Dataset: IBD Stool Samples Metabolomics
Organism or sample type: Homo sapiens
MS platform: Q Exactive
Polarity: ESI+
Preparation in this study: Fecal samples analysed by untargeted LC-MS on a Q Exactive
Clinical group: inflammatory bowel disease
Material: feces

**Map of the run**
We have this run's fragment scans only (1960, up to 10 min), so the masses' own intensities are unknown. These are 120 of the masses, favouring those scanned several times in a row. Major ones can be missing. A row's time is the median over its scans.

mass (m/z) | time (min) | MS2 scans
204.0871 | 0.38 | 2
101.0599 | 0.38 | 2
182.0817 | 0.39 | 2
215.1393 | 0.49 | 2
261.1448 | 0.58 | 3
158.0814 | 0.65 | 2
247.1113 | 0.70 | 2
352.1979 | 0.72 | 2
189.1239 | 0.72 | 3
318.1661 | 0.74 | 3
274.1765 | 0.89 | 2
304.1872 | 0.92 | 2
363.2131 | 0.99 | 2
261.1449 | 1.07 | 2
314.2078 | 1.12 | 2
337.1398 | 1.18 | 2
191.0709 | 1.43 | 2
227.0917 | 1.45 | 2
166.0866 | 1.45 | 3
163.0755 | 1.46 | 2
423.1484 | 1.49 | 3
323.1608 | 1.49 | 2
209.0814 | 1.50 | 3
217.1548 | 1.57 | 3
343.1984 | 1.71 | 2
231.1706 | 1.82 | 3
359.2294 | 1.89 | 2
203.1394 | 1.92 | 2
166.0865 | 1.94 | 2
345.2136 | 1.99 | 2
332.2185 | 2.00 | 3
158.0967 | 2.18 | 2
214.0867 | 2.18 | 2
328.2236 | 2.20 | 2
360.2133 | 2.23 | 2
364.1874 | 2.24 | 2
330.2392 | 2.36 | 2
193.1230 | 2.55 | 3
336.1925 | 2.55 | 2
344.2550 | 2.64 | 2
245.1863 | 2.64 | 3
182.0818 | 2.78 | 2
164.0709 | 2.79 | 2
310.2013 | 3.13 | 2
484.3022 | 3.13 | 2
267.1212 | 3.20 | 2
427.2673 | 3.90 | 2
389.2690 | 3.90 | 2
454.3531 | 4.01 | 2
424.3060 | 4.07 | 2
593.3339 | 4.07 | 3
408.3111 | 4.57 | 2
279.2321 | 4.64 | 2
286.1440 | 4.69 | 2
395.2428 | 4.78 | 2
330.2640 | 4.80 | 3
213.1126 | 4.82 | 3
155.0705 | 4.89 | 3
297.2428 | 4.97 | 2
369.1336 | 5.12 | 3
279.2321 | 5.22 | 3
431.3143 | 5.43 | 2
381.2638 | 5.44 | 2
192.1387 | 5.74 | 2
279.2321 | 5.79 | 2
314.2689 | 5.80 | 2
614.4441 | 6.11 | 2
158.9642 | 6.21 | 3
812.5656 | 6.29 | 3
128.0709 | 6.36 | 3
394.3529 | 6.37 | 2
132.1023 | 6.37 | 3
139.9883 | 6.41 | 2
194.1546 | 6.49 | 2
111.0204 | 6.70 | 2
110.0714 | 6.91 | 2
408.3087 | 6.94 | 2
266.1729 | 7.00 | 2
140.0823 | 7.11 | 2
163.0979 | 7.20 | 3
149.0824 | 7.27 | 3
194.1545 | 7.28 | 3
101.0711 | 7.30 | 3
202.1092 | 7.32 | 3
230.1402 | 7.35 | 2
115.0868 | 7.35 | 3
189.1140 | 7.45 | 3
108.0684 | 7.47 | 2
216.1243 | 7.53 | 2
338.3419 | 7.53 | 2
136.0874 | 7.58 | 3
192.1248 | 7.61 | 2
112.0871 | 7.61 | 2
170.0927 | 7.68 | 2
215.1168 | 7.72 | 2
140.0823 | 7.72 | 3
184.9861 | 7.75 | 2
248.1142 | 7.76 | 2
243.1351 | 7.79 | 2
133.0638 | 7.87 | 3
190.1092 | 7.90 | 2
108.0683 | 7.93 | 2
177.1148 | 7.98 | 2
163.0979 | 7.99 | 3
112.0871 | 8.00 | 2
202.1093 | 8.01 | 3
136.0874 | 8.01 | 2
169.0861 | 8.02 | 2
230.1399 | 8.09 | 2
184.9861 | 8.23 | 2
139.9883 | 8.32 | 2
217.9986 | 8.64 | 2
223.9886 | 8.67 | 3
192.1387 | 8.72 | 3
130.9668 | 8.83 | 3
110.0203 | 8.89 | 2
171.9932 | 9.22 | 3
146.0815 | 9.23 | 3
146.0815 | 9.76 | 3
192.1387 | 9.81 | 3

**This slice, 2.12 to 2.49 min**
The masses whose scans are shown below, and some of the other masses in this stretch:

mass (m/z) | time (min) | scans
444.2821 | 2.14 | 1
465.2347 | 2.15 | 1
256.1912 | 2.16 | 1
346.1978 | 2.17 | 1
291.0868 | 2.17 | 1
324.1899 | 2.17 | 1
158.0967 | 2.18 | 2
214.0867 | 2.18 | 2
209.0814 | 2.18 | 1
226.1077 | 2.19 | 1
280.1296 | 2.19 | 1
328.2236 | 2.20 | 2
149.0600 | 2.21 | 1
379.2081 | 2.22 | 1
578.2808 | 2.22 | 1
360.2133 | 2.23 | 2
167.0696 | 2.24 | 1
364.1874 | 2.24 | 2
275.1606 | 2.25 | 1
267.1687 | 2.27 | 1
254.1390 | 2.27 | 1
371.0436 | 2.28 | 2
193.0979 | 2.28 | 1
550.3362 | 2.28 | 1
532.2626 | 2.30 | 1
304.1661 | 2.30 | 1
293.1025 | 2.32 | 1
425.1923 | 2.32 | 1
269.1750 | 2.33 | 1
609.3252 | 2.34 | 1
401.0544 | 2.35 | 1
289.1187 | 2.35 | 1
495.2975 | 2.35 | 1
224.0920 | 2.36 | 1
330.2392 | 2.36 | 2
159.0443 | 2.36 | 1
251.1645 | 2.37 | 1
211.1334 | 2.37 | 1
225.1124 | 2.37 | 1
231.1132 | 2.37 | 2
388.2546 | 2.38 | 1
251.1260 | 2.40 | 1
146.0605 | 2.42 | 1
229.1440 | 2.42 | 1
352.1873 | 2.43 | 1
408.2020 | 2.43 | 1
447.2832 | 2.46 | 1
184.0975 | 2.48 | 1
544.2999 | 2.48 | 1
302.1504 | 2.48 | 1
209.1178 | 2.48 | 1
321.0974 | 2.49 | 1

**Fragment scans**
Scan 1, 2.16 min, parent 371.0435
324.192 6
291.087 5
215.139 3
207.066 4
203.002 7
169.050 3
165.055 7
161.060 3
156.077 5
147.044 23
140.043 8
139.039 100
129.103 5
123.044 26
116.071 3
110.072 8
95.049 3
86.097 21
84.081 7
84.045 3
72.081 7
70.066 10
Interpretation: By mass alone: 156.077 C6H10N3O2+, 139.039 C7H7O3+, 129.103 C6H13N2O+, 123.044 C7H7O2+, 110.072 C5H8N3+, 86.097 C5H12N+, 84.081 C5H10N+, 72.081 C4H10N+, 70.066 C4H8N+. Formula: undetermined. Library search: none.

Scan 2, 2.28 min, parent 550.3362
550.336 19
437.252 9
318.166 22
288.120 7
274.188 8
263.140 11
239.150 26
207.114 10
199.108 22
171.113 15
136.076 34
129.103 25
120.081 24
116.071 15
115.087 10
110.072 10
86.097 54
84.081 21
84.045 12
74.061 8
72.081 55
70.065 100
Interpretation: By mass alone: 171.113 C8H15N2O2+, 136.076 C8H10NO+, 129.103 C6H13N2O+, 120.081 C8H10N+, 116.071 C5H10NO2+, 115.087 C5H11N2O+, 110.072 C5H8N3+, 86.097 C5H12N+, 84.081 C5H10N+, 84.045 C4H6NO+, 74.061 C3H8NO+, 72.081 C4H10N+, 70.065 C4H8N+. Formula: undetermined. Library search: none.

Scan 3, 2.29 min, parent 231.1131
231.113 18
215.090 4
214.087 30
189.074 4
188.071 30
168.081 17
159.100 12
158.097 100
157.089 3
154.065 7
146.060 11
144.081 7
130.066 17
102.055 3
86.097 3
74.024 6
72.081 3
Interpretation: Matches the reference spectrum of Tetrahydroharman-3-carboxylic acid. Formula C13H14N2O2, ion [M+H]+, structure CC1NC(C(=O)O)Cc2c1[nH]c1ccccc21. Belongs to Alkaloids and derivatives / Harmala alkaloids.
Annotated peaks:
  231.113: C13H15N2O2+ precursor
  214.087: C13H12NO2+ (NH3 lost)
  188.071: C11H10NO2+ (C2H5N lost)
  168.081: C12H10N+ (CH5NO2 lost)
  158.097: C11H12N+ (C2H3NO2 lost)
  154.065: C11H8N+ (C2H7NO2 lost)
  146.060: C9H8NO+ (C4H7NO lost)
  144.081: C10H10N+ (C3H5NO2 lost)
  130.066: C9H8N+ indolylmethyl (quinolinium)
  102.055: C4H8NO2+
  74.024: C2H4NO2+

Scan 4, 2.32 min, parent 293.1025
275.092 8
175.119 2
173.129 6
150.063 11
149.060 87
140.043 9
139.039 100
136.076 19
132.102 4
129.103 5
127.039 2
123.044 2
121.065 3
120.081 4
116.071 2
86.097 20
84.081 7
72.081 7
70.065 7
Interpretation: By mass alone: 173.129 C8H17N2O2+, 139.039 C7H7O3+, 136.076 C8H10NO+, 129.103 C6H13N2O+, 86.097 C5H12N+, 84.081 C5H10N+, 72.081 C4H10N+, 70.065 C4H8N+. Formula: undetermined. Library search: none.

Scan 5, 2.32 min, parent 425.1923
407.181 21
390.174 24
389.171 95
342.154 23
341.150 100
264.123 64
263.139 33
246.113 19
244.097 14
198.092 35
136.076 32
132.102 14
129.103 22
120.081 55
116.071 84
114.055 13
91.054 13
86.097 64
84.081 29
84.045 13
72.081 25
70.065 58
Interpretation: Ion C20H29N2O8+, likely [M+H]+ of C20H28N2O8; structure open. Class: Carboxylic acids and derivatives.
Possible structures for C20H28N2O8 [M+H]+ (probability):
  O=C(CNC(Cc1ccccc1)C(=O)N1CCCC1C(=O)O)C(O)C(O)C(O)CO (in silico), p=0.12
  O=C(O)C1CCCN1C(=O)C(Cc1ccccc1)NCC1(O)OC(CO)C(O)C1O (in silico), p=0.04
  not listed, p=0.84
Annotated peaks:
  407.181: C20H27N2O7+ (H2O lost)
  389.171: C20H25N2O6+ (2 H2O lost)
  341.150: C19H21N2O4+
  264.123: C14H18NO4+
  263.139: C14H19N2O3+
  246.113: C14H16NO3+
  244.097: C14H14NO3+
  198.092: C13H12NO+
  136.076: C8H10NO+
  132.102: C6H14NO2+
  129.103: C6H13N2O+
  120.081: C8H10N+
  116.071: C5H10NO2+
  114.055: C5H8NO2+
  91.054: C7H7+
  86.097: C5H12N+
  84.081: C5H10N+
  84.045: C4H6NO+
  72.081: C4H10N+
  70.065: C4H8N+

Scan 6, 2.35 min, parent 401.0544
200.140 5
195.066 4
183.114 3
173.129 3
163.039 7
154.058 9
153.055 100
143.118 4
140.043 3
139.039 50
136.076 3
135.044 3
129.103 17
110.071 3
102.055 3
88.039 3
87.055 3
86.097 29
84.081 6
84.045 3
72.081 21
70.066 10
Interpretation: By mass alone: 153.055 C8H9O3+, 139.039 C7H7O3+, 129.103 C6H13N2O+, 86.097 C5H12N+, 84.081 C5H10N+, 72.081 C4H10N+, 70.066 C4H8N+. Formula: undetermined. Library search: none.

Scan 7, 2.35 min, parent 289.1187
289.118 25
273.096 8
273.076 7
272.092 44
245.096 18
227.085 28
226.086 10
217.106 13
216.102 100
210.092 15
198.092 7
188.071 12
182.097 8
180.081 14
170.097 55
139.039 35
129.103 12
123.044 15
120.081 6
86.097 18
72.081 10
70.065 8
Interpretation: Ion C15H17N2O4+, likely [M+H]+ of C15H16N2O4; structure open.
Possible structures for C15H16N2O4 [M+H]+ (probability):
  O=C(O)CCC1NC(C(=O)O)Cc2c1[nH]c1ccccc21, p=0.26
  not listed, p=0.74
Annotated peaks:
  289.118: C15H17N2O4+ precursor
  272.092: C15H14NO4+ (NH3 lost)
  226.086: C14H12NO2+ (CH5NO2 lost)
  216.102: C13H14NO2+ (C2H3NO2 lost)
  210.092: C14H12NO+ (CH5NO3 lost)
  198.092: C13H12NO+ (C2H5NO3 lost)
  188.071: C11H10NO2+
  182.097: C13H12N+
  180.081: C13H10N+
  170.097: C12H12N+
  139.039: C7H7O3+
  123.044: C7H7O2+
  120.081: C8H10N+
  86.097: C5H12N+
  72.081: C4H10N+
  70.065: C4H8N+

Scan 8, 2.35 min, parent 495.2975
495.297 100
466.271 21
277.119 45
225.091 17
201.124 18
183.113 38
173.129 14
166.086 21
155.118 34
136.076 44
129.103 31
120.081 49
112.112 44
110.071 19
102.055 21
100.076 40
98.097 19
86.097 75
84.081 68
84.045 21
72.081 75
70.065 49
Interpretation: Ion C28H39N4O4+, likely [M+H]+ of C28H38N4O4; structure open.
Possible structures for C28H38N4O4 [M+H]+ (probability):
  O=C1CC2NCCCNCCCCN(CCCN1)C(=O)CCc1ccc(O)c(c1)Oc1ccc2cc1 (in silico), p=0.17
  not listed, p=0.83
Annotated peaks:
  495.297: C28H39N4O4+ precursor
  466.271: C27H36N3O4+ (CH3N lost)
  277.119: C14H17N2O4+
  225.091: C15H13O2+
  201.124: C9H17N2O3+
  183.113: C9H15N2O2+
  173.129: C8H17N2O2+
  166.086: C9H12NO2+
  155.118: C8H15N2O+
  136.076: C8H10NO+
  129.103: C6H13N2O+
  120.081: C8H10N+
  112.112: C7H14N+
  110.071: C5H8N3+
  102.055: C4H8NO2+
  100.076: C5H10NO+
  98.097: C6H12N+
  86.097: C5H12N+
  84.081: C5H10N+
  84.045: C4H6NO+
  72.081: C4H10N+
  70.065: C4H8N+

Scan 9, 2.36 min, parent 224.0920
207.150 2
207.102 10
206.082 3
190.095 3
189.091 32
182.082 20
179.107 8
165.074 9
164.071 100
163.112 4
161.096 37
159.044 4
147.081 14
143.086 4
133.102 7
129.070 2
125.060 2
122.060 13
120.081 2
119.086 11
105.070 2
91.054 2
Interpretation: Ion C11H14NO4+, likely [M+H]+ of C11H13NO4; structure open.
Annotated peaks:
  182.082: C9H12NO3+ (C2H2O lost)
  164.071: C9H10NO2+ (C2H4O2 lost)
  147.081: C10H11O+ (CH3NO3 lost)
  133.102: C10H13+ (CHNO4 lost)
  122.060: C7H8NO+
  119.086: C9H11+

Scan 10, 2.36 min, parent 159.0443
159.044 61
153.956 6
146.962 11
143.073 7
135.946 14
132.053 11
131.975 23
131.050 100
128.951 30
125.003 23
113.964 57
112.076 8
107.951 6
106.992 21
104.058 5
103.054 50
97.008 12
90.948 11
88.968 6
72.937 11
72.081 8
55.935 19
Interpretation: Ion formula C10H7O2+; adduct and structure open. Another ion of the same compound would help confirm this.

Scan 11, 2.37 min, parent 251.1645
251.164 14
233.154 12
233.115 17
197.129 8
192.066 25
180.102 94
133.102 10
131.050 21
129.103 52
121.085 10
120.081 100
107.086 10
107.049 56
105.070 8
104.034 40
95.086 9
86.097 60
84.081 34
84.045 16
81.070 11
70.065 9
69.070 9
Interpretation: Neutral losses: H2O to 233.154. By mass alone: 133.102 C10H13+, 129.103 C6H13N2O+, 107.086 C8H11+, 107.049 C7H7O+, 105.070 C8H9+, 95.086 C7H11+, 86.097 C5H12N+, 84.081 C5H10N+, 81.070 C6H9+, 70.065 C4H8N+, 69.070 C5H9+. Formula: undetermined. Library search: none.

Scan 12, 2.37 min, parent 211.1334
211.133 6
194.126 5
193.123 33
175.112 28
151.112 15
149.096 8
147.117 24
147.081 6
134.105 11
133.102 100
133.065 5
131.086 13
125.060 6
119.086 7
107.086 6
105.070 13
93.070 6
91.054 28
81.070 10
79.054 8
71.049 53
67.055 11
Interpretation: Ion C12H19O3+, likely [M+H]+ of C12H18O3; structure open.
Possible structures for C12H18O3 [M+H]+ (probability):
  Jasmonic acid, CCC=CCC1C(=O)CCC1CC(=O)O, p=0.40
  not listed, p=0.60
Annotated peaks:
  211.133: C12H19O3+ precursor
  193.123: C12H17O2+ (H2O lost)
  175.112: C12H15O+ (2 H2O lost)
  151.112: C10H15O+ (C2H4O2 lost)
  149.096: C10H13O+ (C2H6O2 lost)
  147.117: C11H15+ (CH2O2 + H2O lost)
  147.081: C10H11O+
  133.102: C10H13+ (C2H6O3 lost)
  133.065: C9H9O+
  131.086: C10H11+
  125.060: C7H9O2+ (C5H10O lost)
  119.086: C9H11+ (C3H8O3 lost)
  107.086: C8H11+
  105.070: C8H9+
  93.070: C7H9+
  91.054: C7H7+
  81.070: C6H9+
  79.054: C6H7+
  71.049: C4H7O+
  67.055: C5H7+

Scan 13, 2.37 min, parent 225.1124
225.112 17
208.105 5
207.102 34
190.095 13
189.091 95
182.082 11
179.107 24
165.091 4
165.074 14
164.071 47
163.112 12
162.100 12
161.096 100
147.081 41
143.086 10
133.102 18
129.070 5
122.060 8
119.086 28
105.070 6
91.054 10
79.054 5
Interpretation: Ion C12H17O4+, likely [M+H]+ of C12H16O4; structure open.
Annotated peaks:
  225.112: C12H17O4+ precursor
  207.102: C12H15O3+ (H2O lost)
  189.091: C12H13O2+ (2 H2O lost)
  179.107: C11H15O2+ (CH2O2 lost)
  165.091: C10H13O2+ (C2H4O2 lost)
  163.112: C11H15O+ (CH2O3 lost)
  161.096: C11H13O+ (CH2O2 + H2O lost)
  147.081: C10H11O+ (C2H6O3 lost)
  143.086: C11H11+
  133.102: C10H13+ (C2H4O4 lost)
  129.070: C10H9+
  119.086: C9H11+
  105.070: C8H9+
  91.054: C7H7+
  79.054: C6H7+

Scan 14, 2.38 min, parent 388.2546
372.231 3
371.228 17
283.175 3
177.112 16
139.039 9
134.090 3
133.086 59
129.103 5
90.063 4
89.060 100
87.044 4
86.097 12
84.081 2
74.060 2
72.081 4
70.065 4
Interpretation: Likely Octaethylene glycol, OCCOCCOCCOCCOCCOCCOCCOCCO (C16H34O9, [M+NH4]+). Class: Organooxygen compounds.
Possible structures for C16H34O9 [M+NH4]+ (probability):
  Octaethylene glycol, OCCOCCOCCOCCOCCOCCOCCOCCO, p=0.89
  not listed, p=0.11
Annotated peaks:
  371.228: C16H35O9+ (NH3 lost)
  177.112: C8H17O4+ (*CCOCCOCCOCCO)
  139.039: C7H7O3+
  133.086: C6H13O3+ (*CCOCCOCCO)
  89.060: C4H9O2+ (*CCOCCO)
  87.044: C4H7O2+

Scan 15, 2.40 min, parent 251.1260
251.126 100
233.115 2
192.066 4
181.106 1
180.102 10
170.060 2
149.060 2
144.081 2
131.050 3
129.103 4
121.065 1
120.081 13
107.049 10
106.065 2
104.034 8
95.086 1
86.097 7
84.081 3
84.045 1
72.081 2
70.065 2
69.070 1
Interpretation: Neutral losses: H2O to 233.115. By mass alone: 144.081 C10H10N+, 129.103 C6H13N2O+, 120.081 C8H10N+, 107.049 C7H7O+, 106.065 C7H8N+, 95.086 C7H11+, 86.097 C5H12N+, 84.081 C5H10N+, 84.045 C4H6NO+, 72.081 C4H10N+, 70.065 C4H8N+, 69.070 C5H9+. Formula: undetermined. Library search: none.

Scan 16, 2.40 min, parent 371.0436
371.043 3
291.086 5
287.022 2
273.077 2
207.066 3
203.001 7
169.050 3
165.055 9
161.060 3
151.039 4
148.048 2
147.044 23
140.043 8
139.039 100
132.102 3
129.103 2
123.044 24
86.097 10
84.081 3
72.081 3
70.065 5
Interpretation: By mass alone: 139.039 C7H7O3+, 123.044 C7H7O2+, 86.097 C5H12N+, 70.065 C4H8N+. Formula: undetermined. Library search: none.

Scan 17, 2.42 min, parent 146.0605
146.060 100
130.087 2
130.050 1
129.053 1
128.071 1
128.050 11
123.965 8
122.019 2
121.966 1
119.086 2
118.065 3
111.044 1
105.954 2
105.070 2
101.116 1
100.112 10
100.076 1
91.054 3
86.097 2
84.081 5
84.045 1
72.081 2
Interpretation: Tentative composition C9H8NO+.

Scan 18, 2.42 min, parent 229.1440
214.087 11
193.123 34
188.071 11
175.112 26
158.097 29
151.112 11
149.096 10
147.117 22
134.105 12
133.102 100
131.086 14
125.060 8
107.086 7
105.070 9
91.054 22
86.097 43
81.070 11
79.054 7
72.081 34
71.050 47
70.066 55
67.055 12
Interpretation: Neutral losses: 2 H2O to 193.123, 3 H2O to 175.112. By mass alone: 158.097 C11H12N+, 151.112 C10H15O+, 125.060 C7H9O2+, 107.086 C8H11+, 86.097 C5H12N+, 81.070 C6H9+, 79.054 C6H7+, 72.081 C4H10N+, 71.050 C4H7O+, 70.066 C4H8N+, 67.055 C5H7+. Formula: undetermined. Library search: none.

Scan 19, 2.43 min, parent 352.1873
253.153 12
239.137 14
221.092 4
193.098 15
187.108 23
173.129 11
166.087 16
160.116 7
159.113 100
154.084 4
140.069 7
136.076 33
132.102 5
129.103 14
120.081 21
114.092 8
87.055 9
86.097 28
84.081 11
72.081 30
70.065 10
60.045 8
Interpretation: [M+H]+ of C17H25N3O5; a weak lead is Val-Ser-Phe, CC(C)C(N)C(=O)NC(CO)C(=O)NC(Cc1ccccc1)C(=O)O or something close to it. Class: Polypeptides.
Annotated peaks:
  193.098: C10H13N2O2+
  187.108: C8H15N2O3+
  173.129: C8H17N2O2+
  166.087: C9H12NO2+
  159.113: C7H15N2O2+
  136.076: C8H10NO+
  132.102: C6H14NO2+
  129.103: C6H13N2O+
  120.081: C8H10N+
  114.092: C6H12NO+
  87.055: C3H7N2O+
  86.097: C5H12N+
  84.081: C5H10N+
  72.081: C4H10N+
  70.065: C4H8N+
  60.045: C2H6NO+

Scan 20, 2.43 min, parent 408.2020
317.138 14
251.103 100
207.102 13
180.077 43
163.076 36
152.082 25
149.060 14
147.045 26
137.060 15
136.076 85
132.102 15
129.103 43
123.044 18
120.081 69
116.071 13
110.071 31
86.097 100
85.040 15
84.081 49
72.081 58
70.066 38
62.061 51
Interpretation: Ion C21H30NO7+, likely [M+H]+ of C21H29NO7; structure open. This scan alone may not settle the call.
Annotated peaks:
  317.138: C18H21O5+ (C3H9NO2 lost)
  207.102: C12H15O3+
  163.076: C10H11O2+
  149.060: C9H9O2+
  147.045: C9H7O2+
  137.060: C8H9O2+
  136.076: C8H10NO+
  132.102: C6H14NO2+
  123.044: C7H7O2+
  120.081: C8H10N+
  116.071: C5H10NO2+
  86.097: C5H12N+
  84.081: C5H10N+
  72.081: C4H10N+
  70.066: C4H8N+
  62.061: C2H8NO+

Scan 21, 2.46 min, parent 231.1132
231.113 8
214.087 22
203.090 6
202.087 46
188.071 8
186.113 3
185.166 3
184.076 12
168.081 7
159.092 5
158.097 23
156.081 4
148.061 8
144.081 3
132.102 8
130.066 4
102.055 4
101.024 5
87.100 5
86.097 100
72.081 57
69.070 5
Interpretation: Ion formula C13H15N2O2+; adduct and structure open.
Annotated peaks:
  231.113: C13H15N2O2+ precursor
  214.087: C13H12NO2+ (NH3 lost)
  202.087: C12H12NO2+ (CH3N lost)
  188.071: C11H10NO2+ (C2H5N lost)
  184.076: C12H10NO+ (CH5NO lost)
  168.081: C12H10N+ (CH5NO2 lost)
  159.092: C10H11N2+ (C3H4O2 lost)
  158.097: C11H12N+ (C2H3NO2 lost)
  130.066: C9H8N+
  102.055: C4H8NO2+
  72.081: C4H10N+
  69.070: C5H9+

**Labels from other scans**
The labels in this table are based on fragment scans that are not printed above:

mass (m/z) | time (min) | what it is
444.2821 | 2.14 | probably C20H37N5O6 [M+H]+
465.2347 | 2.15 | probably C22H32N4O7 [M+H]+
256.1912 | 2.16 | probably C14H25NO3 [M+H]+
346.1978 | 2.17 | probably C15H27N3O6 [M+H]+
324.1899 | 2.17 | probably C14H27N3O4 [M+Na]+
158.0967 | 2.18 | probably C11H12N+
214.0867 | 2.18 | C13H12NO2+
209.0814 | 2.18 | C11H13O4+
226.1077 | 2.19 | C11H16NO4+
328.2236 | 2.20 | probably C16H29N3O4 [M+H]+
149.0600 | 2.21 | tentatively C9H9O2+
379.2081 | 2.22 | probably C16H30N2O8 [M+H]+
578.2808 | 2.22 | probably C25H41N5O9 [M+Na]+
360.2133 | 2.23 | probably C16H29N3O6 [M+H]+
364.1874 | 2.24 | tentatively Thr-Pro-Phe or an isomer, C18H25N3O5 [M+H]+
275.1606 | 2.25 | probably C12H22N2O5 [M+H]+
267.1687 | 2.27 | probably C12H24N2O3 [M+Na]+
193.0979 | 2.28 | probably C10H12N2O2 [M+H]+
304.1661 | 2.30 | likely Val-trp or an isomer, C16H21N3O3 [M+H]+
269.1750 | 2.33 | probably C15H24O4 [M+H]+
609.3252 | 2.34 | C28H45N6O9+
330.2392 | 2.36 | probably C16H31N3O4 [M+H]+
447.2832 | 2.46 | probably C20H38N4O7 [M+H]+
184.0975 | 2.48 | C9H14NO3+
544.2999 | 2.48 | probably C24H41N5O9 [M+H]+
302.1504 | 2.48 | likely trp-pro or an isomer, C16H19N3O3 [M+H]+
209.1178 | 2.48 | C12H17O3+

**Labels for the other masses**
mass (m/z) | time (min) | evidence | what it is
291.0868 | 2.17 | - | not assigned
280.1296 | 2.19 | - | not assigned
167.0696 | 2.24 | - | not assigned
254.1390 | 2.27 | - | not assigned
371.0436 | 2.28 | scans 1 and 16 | not assigned
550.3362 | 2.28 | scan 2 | not assigned
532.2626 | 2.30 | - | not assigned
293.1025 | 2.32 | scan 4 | not assigned
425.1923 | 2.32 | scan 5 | probably C20H28N2O8 [M+H]+
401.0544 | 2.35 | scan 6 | not assigned
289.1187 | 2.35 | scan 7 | probably C15H16N2O4 [M+H]+
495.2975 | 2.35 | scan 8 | probably C28H38N4O4 [M+H]+
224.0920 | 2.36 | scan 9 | probably C11H13NO4 [M+H]+
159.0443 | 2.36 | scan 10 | probably C10H7O2+
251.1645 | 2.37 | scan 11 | not assigned
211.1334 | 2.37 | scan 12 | probably C12H18O3 [M+H]+
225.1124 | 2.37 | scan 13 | probably C12H16O4 [M+H]+
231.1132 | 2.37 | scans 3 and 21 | putatively Tetrahydroharman-3-carboxylic acid, C13H14N2O2 [M+H]+
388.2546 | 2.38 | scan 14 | likely Octaethylene glycol, C16H34O9 [M+NH4]+, usually a lab contaminant
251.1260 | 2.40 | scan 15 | not assigned
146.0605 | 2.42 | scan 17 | tentatively C9H8NO+
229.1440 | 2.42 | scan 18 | not assigned
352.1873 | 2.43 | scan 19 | tentatively Val-Ser-Phe or an isomer, C17H25N3O5 [M+H]+
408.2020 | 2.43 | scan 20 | probably C21H29NO7 [M+H]+
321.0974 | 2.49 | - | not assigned